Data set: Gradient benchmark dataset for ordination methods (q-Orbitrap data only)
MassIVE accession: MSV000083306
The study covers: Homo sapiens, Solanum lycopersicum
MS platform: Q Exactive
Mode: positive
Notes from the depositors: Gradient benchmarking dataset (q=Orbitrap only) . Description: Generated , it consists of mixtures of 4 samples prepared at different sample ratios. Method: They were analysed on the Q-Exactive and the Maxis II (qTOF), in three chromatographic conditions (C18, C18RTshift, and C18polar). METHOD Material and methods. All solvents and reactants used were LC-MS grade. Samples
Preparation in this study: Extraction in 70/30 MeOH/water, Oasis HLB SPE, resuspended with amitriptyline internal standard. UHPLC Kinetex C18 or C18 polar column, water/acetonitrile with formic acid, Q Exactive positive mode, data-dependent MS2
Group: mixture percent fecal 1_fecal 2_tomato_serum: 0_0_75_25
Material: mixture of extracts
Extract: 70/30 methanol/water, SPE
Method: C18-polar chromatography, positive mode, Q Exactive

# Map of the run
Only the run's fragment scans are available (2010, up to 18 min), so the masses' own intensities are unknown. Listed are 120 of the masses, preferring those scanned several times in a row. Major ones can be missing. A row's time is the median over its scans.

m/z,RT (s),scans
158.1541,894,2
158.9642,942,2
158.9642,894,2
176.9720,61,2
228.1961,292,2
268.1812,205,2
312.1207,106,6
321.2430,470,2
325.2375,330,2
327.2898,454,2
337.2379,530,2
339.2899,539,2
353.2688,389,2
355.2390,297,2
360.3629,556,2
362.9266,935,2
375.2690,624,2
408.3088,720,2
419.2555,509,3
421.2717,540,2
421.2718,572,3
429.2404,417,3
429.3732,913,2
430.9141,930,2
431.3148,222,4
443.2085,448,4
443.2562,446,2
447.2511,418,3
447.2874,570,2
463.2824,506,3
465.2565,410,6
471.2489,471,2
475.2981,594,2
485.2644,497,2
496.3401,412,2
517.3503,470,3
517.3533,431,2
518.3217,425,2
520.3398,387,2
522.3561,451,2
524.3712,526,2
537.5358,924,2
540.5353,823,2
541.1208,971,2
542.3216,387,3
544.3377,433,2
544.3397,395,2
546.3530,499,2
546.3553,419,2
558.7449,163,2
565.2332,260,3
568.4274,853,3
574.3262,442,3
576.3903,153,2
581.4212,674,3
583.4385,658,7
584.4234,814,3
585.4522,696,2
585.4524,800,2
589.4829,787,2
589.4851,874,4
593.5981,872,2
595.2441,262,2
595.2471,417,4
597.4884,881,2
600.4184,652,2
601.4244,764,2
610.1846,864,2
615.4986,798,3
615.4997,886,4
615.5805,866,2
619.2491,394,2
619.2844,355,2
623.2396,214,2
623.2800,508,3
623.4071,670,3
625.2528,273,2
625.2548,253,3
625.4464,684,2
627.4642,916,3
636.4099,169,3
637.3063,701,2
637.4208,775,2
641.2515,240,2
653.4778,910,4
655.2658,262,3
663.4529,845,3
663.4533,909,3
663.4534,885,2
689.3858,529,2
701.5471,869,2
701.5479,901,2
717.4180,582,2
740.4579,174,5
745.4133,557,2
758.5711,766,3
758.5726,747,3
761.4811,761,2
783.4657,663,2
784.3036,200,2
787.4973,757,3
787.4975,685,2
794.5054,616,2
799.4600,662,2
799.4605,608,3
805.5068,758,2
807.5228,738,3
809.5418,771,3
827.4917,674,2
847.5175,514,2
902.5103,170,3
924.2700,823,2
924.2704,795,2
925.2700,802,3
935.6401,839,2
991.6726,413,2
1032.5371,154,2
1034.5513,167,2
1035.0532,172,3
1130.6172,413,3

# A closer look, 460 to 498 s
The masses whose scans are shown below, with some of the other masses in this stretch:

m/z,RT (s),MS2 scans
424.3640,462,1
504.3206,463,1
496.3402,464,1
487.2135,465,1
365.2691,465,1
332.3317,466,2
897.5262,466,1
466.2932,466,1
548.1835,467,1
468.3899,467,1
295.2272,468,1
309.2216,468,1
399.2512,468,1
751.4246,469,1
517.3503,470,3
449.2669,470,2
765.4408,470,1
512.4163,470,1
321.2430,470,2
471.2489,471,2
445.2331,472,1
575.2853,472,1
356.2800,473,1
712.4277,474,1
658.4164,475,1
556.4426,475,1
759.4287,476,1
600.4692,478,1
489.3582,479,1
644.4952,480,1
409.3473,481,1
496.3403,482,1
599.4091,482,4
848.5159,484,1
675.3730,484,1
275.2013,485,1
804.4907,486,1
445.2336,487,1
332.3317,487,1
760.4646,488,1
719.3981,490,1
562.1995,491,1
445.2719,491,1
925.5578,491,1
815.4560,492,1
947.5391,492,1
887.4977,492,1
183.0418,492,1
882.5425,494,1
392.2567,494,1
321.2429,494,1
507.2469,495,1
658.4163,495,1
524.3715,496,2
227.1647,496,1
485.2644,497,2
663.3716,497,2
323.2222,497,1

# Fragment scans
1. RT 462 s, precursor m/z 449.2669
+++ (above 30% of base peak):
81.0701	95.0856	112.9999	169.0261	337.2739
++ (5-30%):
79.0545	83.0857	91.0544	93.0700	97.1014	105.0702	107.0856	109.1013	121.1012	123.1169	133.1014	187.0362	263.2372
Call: Tentatively CCCCCC=CCC=CCCCCCCCC(=O)OCC(O)COP(=O)(O)OC or a related isomer (C22H41O7P, [M+H]+). (p = 0.52). Class: Glycerophospholipids.
Structure candidates for C22H41O7P [M+H]+, most likely first:
CCCCCC=CCC=CCCCCCCCC(=O)OCC(O)COP(=O)(O)OC, p=0.26
CCCCCC=CCC=CCCCCCCCC(=O)OC(CO)COP(=O)(O)OC (in silico), p=0.05
none of these, p=0.69
Assigned peaks:
79.0545 C6H7+
81.0701 C6H9+
83.0857 C6H11+
91.0544 C7H7+
93.0700 C7H9+
95.0856 C7H11+
97.1014 C7H13+
105.0702 C8H9+
107.0856 C8H11+
109.1013 C8H13+
112.9999 CH6O4P+
123.1169 C9H15+
133.1014 C10H13+
169.0261 C4H10O5P+
187.0362 C4H12O6P+
263.2372 C18H31O+
337.2739 C21H37O3+

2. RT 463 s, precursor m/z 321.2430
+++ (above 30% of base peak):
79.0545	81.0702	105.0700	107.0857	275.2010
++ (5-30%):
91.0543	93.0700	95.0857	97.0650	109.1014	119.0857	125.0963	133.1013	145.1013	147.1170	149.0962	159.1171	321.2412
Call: A weak lead: FA 18:4;O ethyl ester, C20H32O3, [M+H]+. (p = 0.61).
Assigned peaks:
79.0545 C6H7+
81.0702 C6H9+
91.0543 C7H7+
93.0700 C7H9+
95.0857 C7H11+
97.0650 C6H9O+
105.0700 C8H9+
107.0857 C8H11+
109.1014 C8H13+
119.0857 C9H11+
125.0963 C8H13O+
133.1013 C10H13+
145.1013 C11H13+
147.1170 C11H15+
149.0962 C10H13O+
159.1171 C12H15+
275.2010 C18H27O2+
321.2412 C20H33O3+ precursor

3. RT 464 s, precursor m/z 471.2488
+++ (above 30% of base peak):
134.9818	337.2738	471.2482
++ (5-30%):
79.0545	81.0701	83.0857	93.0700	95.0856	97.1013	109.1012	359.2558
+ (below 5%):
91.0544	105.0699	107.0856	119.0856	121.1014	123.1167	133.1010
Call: Comes out with scan 1, and the two masses fit one molecule, C22H41O7P, as [M+H]+ there and [M+Na]+ here. Tentatively CCCCCC=CCC=CCCCCCCCC(=O)OCC(O)COP(=O)(O)OC or a related isomer (C22H41O7P, [M+Na]+). (p = 0.52). Class: Glycerophospholipids.
Structure candidates for C22H41O7P [M+Na]+, most likely first:
CCCCCC=CCC=CCCCCCCCC(=O)OCC(O)COP(=O)(O)OC, p=0.34
CCCCCC=CCC=CCCCCCCCC(=O)OC(CO)COP(=O)(O)OC (in silico), p=0.06
none of these, p=0.60
Assigned peaks:
79.0545 C6H7+
81.0701 C6H9+
83.0857 C6H11+
91.0544 C7H7+
93.0700 C7H9+
95.0856 C7H11+
97.1013 C7H13+
109.1012 C8H13+
119.0856 C9H11+
134.9818 CH5NaO4P+
337.2738 C21H37O3+
359.2558 C21H36NaO3+
471.2482 C22H41NaO7P+ precursor

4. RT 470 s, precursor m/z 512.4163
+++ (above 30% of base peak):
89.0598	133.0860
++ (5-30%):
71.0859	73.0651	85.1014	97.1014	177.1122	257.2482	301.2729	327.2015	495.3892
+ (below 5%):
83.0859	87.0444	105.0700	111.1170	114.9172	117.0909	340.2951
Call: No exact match. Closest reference: Polidocanol, CCCCCCCCCCCCOCCOCCOCCOCCOCCOCCOCCOCCOCCO ([M+NH4]+ 600.4681), shifted by -88.0524 (-C4H8O2). Formula C26H54O8, [M+NH4]+. The formula is firmer than the structure.
Assigned peaks:
71.0859 C5H11+
73.0651 C4H9O+
83.0859 C6H11+
85.1014 C6H13+
87.0444 C4H7O2+
89.0598 C4H9O2+
97.1014 C7H13+
111.1170 C8H15+
117.0909 C6H13O2+
133.0860 C6H13O3+
177.1122 C8H17O4+
257.2482 C16H33O2+
327.2015 C14H31O8+
495.3892 C26H55O8+

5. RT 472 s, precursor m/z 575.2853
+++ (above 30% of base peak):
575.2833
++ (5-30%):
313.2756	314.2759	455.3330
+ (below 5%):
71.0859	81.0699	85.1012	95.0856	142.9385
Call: Fragments with one fitting formula: 95.0856 C7H11+, 85.1012 C6H13+, 81.0699 C6H9+, 71.0859 C5H11+.

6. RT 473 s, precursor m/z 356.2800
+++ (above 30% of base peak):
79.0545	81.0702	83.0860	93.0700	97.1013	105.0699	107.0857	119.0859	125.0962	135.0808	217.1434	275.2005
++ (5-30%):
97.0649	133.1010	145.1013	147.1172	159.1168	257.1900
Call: Likely formula C20H34O4 ([M+NH4]+, ion C20H38NO4+). (p = 0.86).
Assigned peaks:
79.0545 C6H7+
81.0702 C6H9+
83.0860 C6H11+
93.0700 C7H9+
97.0649 C6H9O+
97.1013 C7H13+
105.0699 C8H9+
107.0857 C8H11+
119.0859 C9H11+
125.0962 C8H13O+
133.1010 C10H13+
135.0808 C9H11O+
145.1013 C11H13+
147.1172 C11H15+
159.1168 C12H15+
217.1434 C11H21O4+
257.1900 C18H25O+
275.2005 C18H27O2+

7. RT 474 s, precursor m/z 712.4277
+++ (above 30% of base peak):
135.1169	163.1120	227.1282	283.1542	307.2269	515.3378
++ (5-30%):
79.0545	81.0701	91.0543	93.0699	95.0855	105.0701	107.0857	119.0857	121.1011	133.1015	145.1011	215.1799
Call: Likely formula C37H58O12 ([M+NH4]+, ion C37H62NO12+). (p = 0.84).
Assigned peaks:
79.0545 C6H7+
81.0701 C6H9+
91.0543 C7H7+
93.0699 C7H9+
95.0855 C7H11+
105.0701 C8H9+
107.0857 C8H11+
119.0857 C9H11+
133.1015 C10H13+
135.1169 C10H15+
145.1011 C11H13+
163.1120 C11H15O+
215.1799 C16H23+
227.1282 C12H19O4+
283.1542 C15H23O5+
307.2269 C19H31O3+
515.3378 C31H47O6+

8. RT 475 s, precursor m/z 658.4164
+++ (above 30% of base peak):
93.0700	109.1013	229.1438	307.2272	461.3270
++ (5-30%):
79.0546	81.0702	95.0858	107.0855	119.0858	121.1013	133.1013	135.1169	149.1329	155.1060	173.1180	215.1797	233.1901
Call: Likely formula C34H56O11 ([M+NH4]+, ion C34H60NO11+). (p = 0.82).
Assigned peaks:
79.0546 C6H7+
81.0702 C6H9+
93.0700 C7H9+
95.0858 C7H11+
107.0855 C8H11+
109.1013 C8H13+
119.0858 C9H11+
133.1013 C10H13+
135.1169 C10H15+
149.1329 C11H17+
155.1060 C9H15O2+
173.1180 C9H17O3+
215.1797 C16H23+
229.1438 C12H21O4+
233.1901 C16H25O+
307.2272 C19H31O3+
461.3270 C28H45O5+

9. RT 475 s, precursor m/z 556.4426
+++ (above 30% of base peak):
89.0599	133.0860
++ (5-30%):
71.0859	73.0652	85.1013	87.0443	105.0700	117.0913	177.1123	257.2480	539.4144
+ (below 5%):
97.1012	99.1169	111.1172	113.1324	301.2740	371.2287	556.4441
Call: Tentatively Octaethylene glycol monododecyl ether, CCCCCCCCCCCCOCCOCCOCCOCCOCCOCCOCCOCCO or a related isomer (C28H58O9, [M+NH4]+). (p = 0.53). Class: Organooxygen compounds.
Structure candidates for C28H58O9 [M+NH4]+, most likely first:
Octaethylene glycol monododecyl ether, CCCCCCCCCCCCOCCOCCOCCOCCOCCOCCOCCOCCO, p=0.35
none of these, p=0.65
Assigned peaks:
71.0859 C5H11+
73.0652 C4H9O+
85.1013 C6H13+
87.0443 C4H7O2+
89.0599 C4H9O2+
97.1012 C7H13+
105.0700 C8H9+
117.0913 C6H13O2+
133.0860 C6H13O3+
177.1123 C8H17O4+
257.2480 C16H33O2+
301.2740 C18H37O3+
371.2287 C16H35O9+
539.4144 C28H59O9+
556.4441 C28H62NO9+ precursor

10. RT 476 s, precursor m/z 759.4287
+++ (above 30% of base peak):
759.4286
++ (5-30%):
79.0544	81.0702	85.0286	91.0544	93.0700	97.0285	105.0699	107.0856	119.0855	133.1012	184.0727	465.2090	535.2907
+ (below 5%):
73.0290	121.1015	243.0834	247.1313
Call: Fragments with one fitting formula: 133.1012 C10H13+, 119.0855 C9H11+, 107.0856 C8H11+, 105.0699 C8H9+, 97.0285 C5H5O2+, 93.0700 C7H9+, 91.0544 C7H7+, 85.0286 C4H5O2+, 81.0702 C6H9+, 79.0544 C6H7+. Formula candidates: C40H64NaO12+, score 0.26.

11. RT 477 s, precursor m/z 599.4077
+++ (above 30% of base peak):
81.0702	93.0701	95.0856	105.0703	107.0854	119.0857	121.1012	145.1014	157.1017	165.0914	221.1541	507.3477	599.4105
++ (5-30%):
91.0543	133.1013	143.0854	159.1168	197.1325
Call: Composition C40H55O4+; not identified further. (p = 0.96).
Assigned peaks:
81.0702 C6H9+
91.0543 C7H7+
93.0701 C7H9+
95.0856 C7H11+
105.0703 C8H9+
107.0854 C8H11+
119.0857 C9H11+
133.1013 C10H13+
143.0854 C11H11+
145.1014 C11H13+
157.1017 C12H13+
159.1168 C12H15+
165.0914 C10H13O2+
197.1325 C15H17+
221.1541 C14H21O2+
507.3477 C33H47O4+
599.4105 C40H55O4+ precursor

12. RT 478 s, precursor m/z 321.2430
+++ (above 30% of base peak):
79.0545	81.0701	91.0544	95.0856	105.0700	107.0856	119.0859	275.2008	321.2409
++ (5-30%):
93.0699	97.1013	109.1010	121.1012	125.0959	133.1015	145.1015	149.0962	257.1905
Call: Elutes with scan 6, and the two masses fit one molecule, C20H34O4, as [M+NH4]+ there and [M+H-H2O]+ here. Without that clue: A weak lead: FA 18:4;O ethyl ester, C20H32O3, [M+H]+. (p = 0.61).
Assigned peaks:
79.0545 C6H7+
81.0701 C6H9+
91.0544 C7H7+
93.0699 C7H9+
95.0856 C7H11+
97.1013 C7H13+
105.0700 C8H9+
107.0856 C8H11+
109.1010 C8H13+
119.0859 C9H11+
125.0959 C8H13O+
133.1015 C10H13+
145.1015 C11H13+
149.0962 C10H13O+
257.1905 C18H25O+
275.2008 C18H27O2+
321.2409 C20H33O3+ precursor

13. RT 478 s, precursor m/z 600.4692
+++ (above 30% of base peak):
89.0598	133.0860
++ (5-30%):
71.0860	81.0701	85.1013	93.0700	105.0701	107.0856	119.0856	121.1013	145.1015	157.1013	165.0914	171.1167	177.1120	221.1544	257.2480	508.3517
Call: [M+NH4]+ of C30H62O10; probably Polidocanol, CCCCCCCCCCCCOCCOCCOCCOCCOCCOCCOCCOCCOCCO or a near isomer. (p = 0.81). Class: Organooxygen compounds.
Assigned peaks:
71.0860 C5H11+
81.0701 C6H9+
85.1013 C6H13+
89.0598 C4H9O2+
93.0700 C7H9+
105.0701 C8H9+
107.0856 C8H11+
119.0856 C9H11+
133.0860 C6H13O3+
145.1015 C11H13+
157.1013 C12H13+
165.0914 C10H13O2+
171.1167 C13H15+
177.1120 C8H17O4+
221.1544 C14H21O2+
257.2480 C16H33O2+

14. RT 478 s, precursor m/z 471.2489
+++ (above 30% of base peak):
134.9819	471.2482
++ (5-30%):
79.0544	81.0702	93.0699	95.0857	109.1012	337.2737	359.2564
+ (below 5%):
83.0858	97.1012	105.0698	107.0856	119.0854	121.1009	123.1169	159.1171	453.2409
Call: This mass peaks at the same time as that of scan 1, and the two masses fit one molecule, C22H41O7P, as [M+H]+ there and [M+Na]+ here. Tentatively CCCCCC=CCC=CCCCCCCCC(=O)OCC(O)COP(=O)(O)OC or a related isomer (C22H41O7P, [M+Na]+). (p = 0.52). Class: Glycerophospholipids.
Structure candidates for C22H41O7P [M+Na]+, most likely first:
CCCCCC=CCC=CCCCCCCCC(=O)OCC(O)COP(=O)(O)OC, p=0.34
CCCCCC=CCC=CCCCCCCCC(=O)OC(CO)COP(=O)(O)OC (in silico), p=0.06
none of these, p=0.60
Assigned peaks:
79.0544 C6H7+
81.0702 C6H9+
83.0858 C6H11+
93.0699 C7H9+
95.0857 C7H11+
97.1012 C7H13+
105.0698 C8H9+
107.0856 C8H11+
109.1012 C8H13+
119.0854 C9H11+
123.1169 C9H15+
134.9819 CH5NaO4P+
159.1171 C12H15+
337.2737 C21H37O3+
359.2564 C21H36NaO3+
471.2482 C22H41NaO7P+ precursor

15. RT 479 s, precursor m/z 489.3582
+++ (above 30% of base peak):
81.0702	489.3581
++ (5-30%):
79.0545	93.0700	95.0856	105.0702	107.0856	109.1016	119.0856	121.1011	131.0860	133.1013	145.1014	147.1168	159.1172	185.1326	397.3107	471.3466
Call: Composition C30H49O5+; not identified further. (p = 1.00).
Assigned peaks:
79.0545 C6H7+
81.0702 C6H9+
93.0700 C7H9+
95.0856 C7H11+
105.0702 C8H9+
107.0856 C8H11+
109.1016 C8H13+
119.0856 C9H11+
131.0860 C10H11+
133.1013 C10H13+
145.1014 C11H13+
147.1168 C11H15+
159.1172 C12H15+
185.1326 C14H17+
397.3107 C27H41O2+
471.3466 C30H47O4+
489.3581 C30H49O5+ precursor

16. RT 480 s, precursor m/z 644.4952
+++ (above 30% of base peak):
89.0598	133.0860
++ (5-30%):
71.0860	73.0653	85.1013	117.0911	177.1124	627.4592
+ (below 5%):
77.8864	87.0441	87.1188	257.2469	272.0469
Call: Tentatively CCCCCCCCCCCCOCCOCCOCCOCCOCCOCCOCCOCCOCCOCCO or a related isomer (C32H66O11, [M+NH4]+). (p = 0.51). Class: Organooxygen compounds.
Assigned peaks:
71.0860 C5H11+
73.0653 C4H9O+
85.1013 C6H13+
87.0441 C4H7O2+
89.0598 C4H9O2+
117.0911 C6H13O2+
133.0860 C6H13O3+
177.1124 C8H17O4+
257.2469 C16H33O2+

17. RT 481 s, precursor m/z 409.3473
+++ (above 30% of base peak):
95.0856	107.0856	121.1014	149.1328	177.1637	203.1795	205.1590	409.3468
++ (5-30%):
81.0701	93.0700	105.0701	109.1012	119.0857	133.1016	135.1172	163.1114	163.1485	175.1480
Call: Composition C29H45O+; not identified further. (p = 0.99). Class: Prenol lipids.
Structure candidates for C29H44O [M+H]+, most likely first:
24-Norursa-3,12-dien-11-one, CC1=CCCC2(C)C1CCC1(C)C2C(=O)C=C2C3C(C)C(C)CCC3(C)CCC21C, p=0.08
CC1(C)CCC2=C(C1)C1=CCC3C4(C)CCC(=O)C(C)(C)C4CCC3(C)C1(C)CC2 (in silico), p=0.03
none of these, p=0.89
Assigned peaks:
81.0701 C6H9+
93.0700 C7H9+
95.0856 C7H11+
105.0701 C8H9+
107.0856 C8H11+
109.1012 C8H13+
119.0857 C9H11+
133.1016 C10H13+
135.1172 C10H15+
149.1328 C11H17+
163.1114 C11H15O+
163.1485 C12H19+
175.1480 C13H19+
177.1637 C13H21+
203.1795 C15H23+
205.1590 C14H21O+
409.3468 C29H45O+ precursor

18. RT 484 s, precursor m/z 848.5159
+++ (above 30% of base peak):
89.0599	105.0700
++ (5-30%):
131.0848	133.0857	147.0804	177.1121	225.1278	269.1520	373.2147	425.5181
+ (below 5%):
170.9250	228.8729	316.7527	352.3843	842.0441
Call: Best ion formula, uncertain: C46H74NO13+. (p = 0.56).
Assigned peaks:
105.0700 C8H9+
131.0848 C10H11+
147.0804 C10H11O+
225.1278 C16H17O+

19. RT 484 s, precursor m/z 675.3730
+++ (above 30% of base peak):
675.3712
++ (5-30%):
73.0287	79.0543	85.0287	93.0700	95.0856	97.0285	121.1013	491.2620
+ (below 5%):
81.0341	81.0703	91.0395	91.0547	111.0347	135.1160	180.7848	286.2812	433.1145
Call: Fragments with one fitting formula: 97.0285 C5H5O2+, 95.0856 C7H11+, 93.0700 C7H9+, 91.0547 C7H7+, 91.0395 C3H7O3+, 85.0287 C4H5O2+, 81.0703 C6H9+, 79.0543 C6H7+, 73.0287 C3H5O2+. Formula candidates: C35H56NaO11+, score 0.10.

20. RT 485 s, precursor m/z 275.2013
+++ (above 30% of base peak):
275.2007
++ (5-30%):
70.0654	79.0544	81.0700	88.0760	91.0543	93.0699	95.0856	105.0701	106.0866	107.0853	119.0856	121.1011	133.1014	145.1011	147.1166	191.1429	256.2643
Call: Fragments with one fitting formula: 147.1166 C11H15+, 145.1011 C11H13+, 133.1014 C10H13+, 119.0856 C9H11+, 107.0853 C8H11+, 105.0701 C8H9+, 95.0856 C7H11+, 93.0699 C7H9+, 91.0543 C7H7+, 81.0700 C6H9+, 79.0544 C6H7+, 70.0654 C4H8N+.

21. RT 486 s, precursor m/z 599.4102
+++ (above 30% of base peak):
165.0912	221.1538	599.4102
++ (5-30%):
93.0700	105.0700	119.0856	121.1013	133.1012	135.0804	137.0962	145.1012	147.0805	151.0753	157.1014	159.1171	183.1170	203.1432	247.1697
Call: Best ion formula, uncertain: C40H55O4+. (p = 0.81).
Assigned peaks:
93.0700 C7H9+
105.0700 C8H9+
119.0856 C9H11+
133.1012 C10H13+
135.0804 C9H11O+
137.0962 C9H13O+
145.1012 C11H13+
147.0805 C10H11O+
151.0753 C9H11O2+
157.1014 C12H13+
159.1171 C12H15+
165.0912 C10H13O2+
183.1170 C14H15+
203.1432 C14H19O+
221.1538 C14H21O2+
247.1697 C16H23O2+
599.4102 C40H55O4+ precursor

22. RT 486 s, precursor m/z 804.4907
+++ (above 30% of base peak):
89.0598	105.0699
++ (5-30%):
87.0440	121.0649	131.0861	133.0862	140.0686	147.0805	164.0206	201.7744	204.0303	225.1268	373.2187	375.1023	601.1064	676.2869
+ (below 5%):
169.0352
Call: Best ion formula, uncertain: C44H70NO12+. (p = 0.76).
Assigned peaks:
87.0440 C4H7O2+
105.0699 C8H9+
121.0649 C8H9O+
131.0861 C10H11+
147.0805 C10H11O+
169.0352 C4H9O7+
225.1268 C16H17O+
375.1023 C26H15O3+

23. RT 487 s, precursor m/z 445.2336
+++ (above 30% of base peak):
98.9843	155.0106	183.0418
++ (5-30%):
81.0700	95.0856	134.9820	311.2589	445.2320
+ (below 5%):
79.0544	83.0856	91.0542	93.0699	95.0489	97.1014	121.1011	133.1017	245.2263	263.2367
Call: Best ion formula, uncertain: C20H39NaO7P+. This scan alone may not settle the call. (p = 0.69).
Assigned peaks:
81.0700 C6H9+
95.0856 C7H11+
97.1014 C7H13+
134.9820 CH5NaO4P+
245.2263 C18H29+
311.2589 C19H35O3+
445.2320 C20H39NaO7P+ precursor

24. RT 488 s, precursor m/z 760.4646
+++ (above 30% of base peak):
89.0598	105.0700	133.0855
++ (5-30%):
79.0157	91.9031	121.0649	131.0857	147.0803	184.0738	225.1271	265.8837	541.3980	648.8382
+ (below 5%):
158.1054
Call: Fragments with one fitting formula: 133.0855 C6H13O3+, 131.0857 C10H11+, 121.0649 C8H9O+, 105.0700 C8H9+, 89.0598 C4H9O2+.

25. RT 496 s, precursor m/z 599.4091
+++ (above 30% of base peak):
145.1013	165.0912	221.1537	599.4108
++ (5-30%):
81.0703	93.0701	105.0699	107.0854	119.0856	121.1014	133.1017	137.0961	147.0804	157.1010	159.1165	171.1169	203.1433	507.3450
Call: Best ion formula, uncertain: C40H55O4+. (p = 0.81).
Assigned peaks:
81.0703 C6H9+
93.0701 C7H9+
105.0699 C8H9+
107.0854 C8H11+
119.0856 C9H11+
133.1017 C10H13+
137.0961 C9H13O+
145.1013 C11H13+
147.0804 C10H11O+
157.1010 C12H13+
159.1165 C12H15+
165.0912 C10H13O2+
171.1169 C13H15+
203.1433 C14H19O+
221.1537 C14H21O2+
599.4108 C40H55O4+ precursor

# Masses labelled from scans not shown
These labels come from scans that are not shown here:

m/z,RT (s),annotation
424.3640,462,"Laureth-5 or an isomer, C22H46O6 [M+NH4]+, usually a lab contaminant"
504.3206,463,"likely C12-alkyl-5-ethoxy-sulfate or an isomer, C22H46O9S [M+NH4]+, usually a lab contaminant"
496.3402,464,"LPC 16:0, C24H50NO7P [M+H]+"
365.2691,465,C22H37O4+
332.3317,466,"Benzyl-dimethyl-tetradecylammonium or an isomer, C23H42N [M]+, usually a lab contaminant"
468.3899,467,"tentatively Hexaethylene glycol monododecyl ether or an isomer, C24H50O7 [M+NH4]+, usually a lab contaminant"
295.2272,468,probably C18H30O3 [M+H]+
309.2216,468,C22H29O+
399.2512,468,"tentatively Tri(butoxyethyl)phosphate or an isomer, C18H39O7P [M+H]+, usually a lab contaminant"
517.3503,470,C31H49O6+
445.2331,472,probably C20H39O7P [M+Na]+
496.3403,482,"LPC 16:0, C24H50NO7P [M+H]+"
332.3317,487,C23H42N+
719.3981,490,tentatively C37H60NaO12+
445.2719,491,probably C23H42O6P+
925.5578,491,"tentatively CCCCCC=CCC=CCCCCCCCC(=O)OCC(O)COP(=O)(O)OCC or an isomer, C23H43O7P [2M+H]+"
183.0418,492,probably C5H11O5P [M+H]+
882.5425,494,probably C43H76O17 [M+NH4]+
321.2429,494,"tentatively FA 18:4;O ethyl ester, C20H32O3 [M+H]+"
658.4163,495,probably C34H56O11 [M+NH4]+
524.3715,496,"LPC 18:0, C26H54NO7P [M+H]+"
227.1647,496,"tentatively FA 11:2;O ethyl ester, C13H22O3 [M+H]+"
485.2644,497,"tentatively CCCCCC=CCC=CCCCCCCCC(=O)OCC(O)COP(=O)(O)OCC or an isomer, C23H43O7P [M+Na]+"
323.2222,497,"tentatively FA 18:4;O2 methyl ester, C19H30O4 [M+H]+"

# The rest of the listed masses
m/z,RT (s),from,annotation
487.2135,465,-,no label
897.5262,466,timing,probably [2M+H]+ of the molecule that gives 449.2669 (tentatively CCCCCC=CCC=CCCCCCCCC(=O)OCC(O)COP(=O)(O)OC or an isomer)
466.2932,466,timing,probably [M+NH4]+ of the molecule that gives 449.2669 (tentatively CCCCCC=CCC=CCCCCCCCC(=O)OCC(O)COP(=O)(O)OC or an isomer)
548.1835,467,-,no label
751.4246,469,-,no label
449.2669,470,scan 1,"tentatively CCCCCC=CCC=CCCCCCCCC(=O)OCC(O)COP(=O)(O)OC or an isomer, C22H41O7P [M+H]+"
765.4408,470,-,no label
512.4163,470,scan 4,"probably C26H54O8 [M+NH4]+, in a PEG-type series, so probably a contaminant"
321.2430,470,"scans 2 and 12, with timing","tentatively FA 18:4;O ethyl ester, C20H32O3 [M+H]+, though it may just be [M+H-H2O]+ of the molecule that gives 356.2800 (C20H34O4)"
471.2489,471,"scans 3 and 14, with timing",probably [M+Na]+ of the molecule that gives 449.2669 (tentatively CCCCCC=CCC=CCCCCCCCC(=O)OCC(O)COP(=O)(O)OC or an isomer)
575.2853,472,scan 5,no label
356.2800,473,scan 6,probably C20H34O4 [M+NH4]+
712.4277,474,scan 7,probably C37H58O12 [M+NH4]+
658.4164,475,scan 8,probably C34H56O11 [M+NH4]+
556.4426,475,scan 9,"tentatively Octaethylene glycol monododecyl ether or an isomer, C28H58O9 [M+NH4]+, usually a lab contaminant"
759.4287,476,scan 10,no label
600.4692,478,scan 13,"likely Polidocanol or an isomer, C30H62O10 [M+NH4]+, usually a lab contaminant"
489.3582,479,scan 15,C30H49O5+
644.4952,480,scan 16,"tentatively CCCCCCCCCCCCOCCOCCOCCOCCOCCOCCOCCOCCOCCOCCO or an isomer, C32H66O11 [M+NH4]+, usually a lab contaminant"
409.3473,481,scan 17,C29H45O+
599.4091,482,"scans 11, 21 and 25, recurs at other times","C40H55O4+ (perhaps background, or a peak's tail)"
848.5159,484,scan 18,tentatively C46H74NO13+
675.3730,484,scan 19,no label
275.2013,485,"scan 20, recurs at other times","no label (perhaps background, or a peak's tail)"
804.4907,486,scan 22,tentatively C44H70NO12+
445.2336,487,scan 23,tentatively C20H39NaO7P+
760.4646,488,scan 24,no label
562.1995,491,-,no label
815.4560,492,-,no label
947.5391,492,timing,probably [2M+Na]+ of the molecule that gives 485.2644 (tentatively CCCCCC=CCC=CCCCCCCCC(=O)OCC(O)COP(=O)(O)OCC or an isomer)
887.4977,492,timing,probably [M+Na]+ of the molecule that gives 882.5425 (C43H76O17)
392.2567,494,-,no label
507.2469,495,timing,probably [M+2Na-H]+ of the molecule that gives 485.2644 (tentatively CCCCCC=CCC=CCCCCCCCC(=O)OCC(O)COP(=O)(O)OCC or an isomer)
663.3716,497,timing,probably [M+Na]+ of the molecule that gives 658.4163 (C34H56O11)

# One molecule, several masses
- At 470 s, 4 masses probably come from one molecule, tentatively CCCCCC=CCC=CCCCCCCCC(=O)OCC(O)COP(=O)(O)OC or an isomer (C22H41O7P): 449.2669 [M+H]+, 471.2489 [M+Na]+, 466.2932 [M+NH4]+ and 897.5262 [2M+H]+.
- At 494 s, 2 masses probably come from one molecule, C43H76O17: 882.5425 [M+NH4]+ and 887.4977 [M+Na]+.
- At 495 s, 2 masses probably come from one molecule, C34H56O11: 658.4163 [M+NH4]+ and 663.3716 [M+Na]+.
- At 497 s, 3 masses probably come from one molecule, tentatively CCCCCC=CCC=CCCCCCCCC(=O)OCC(O)COP(=O)(O)OCC or an isomer (C23H43O7P): 485.2644 [M+Na]+, 507.2469 [M+2Na-H]+ and 947.5391 [2M+Na]+.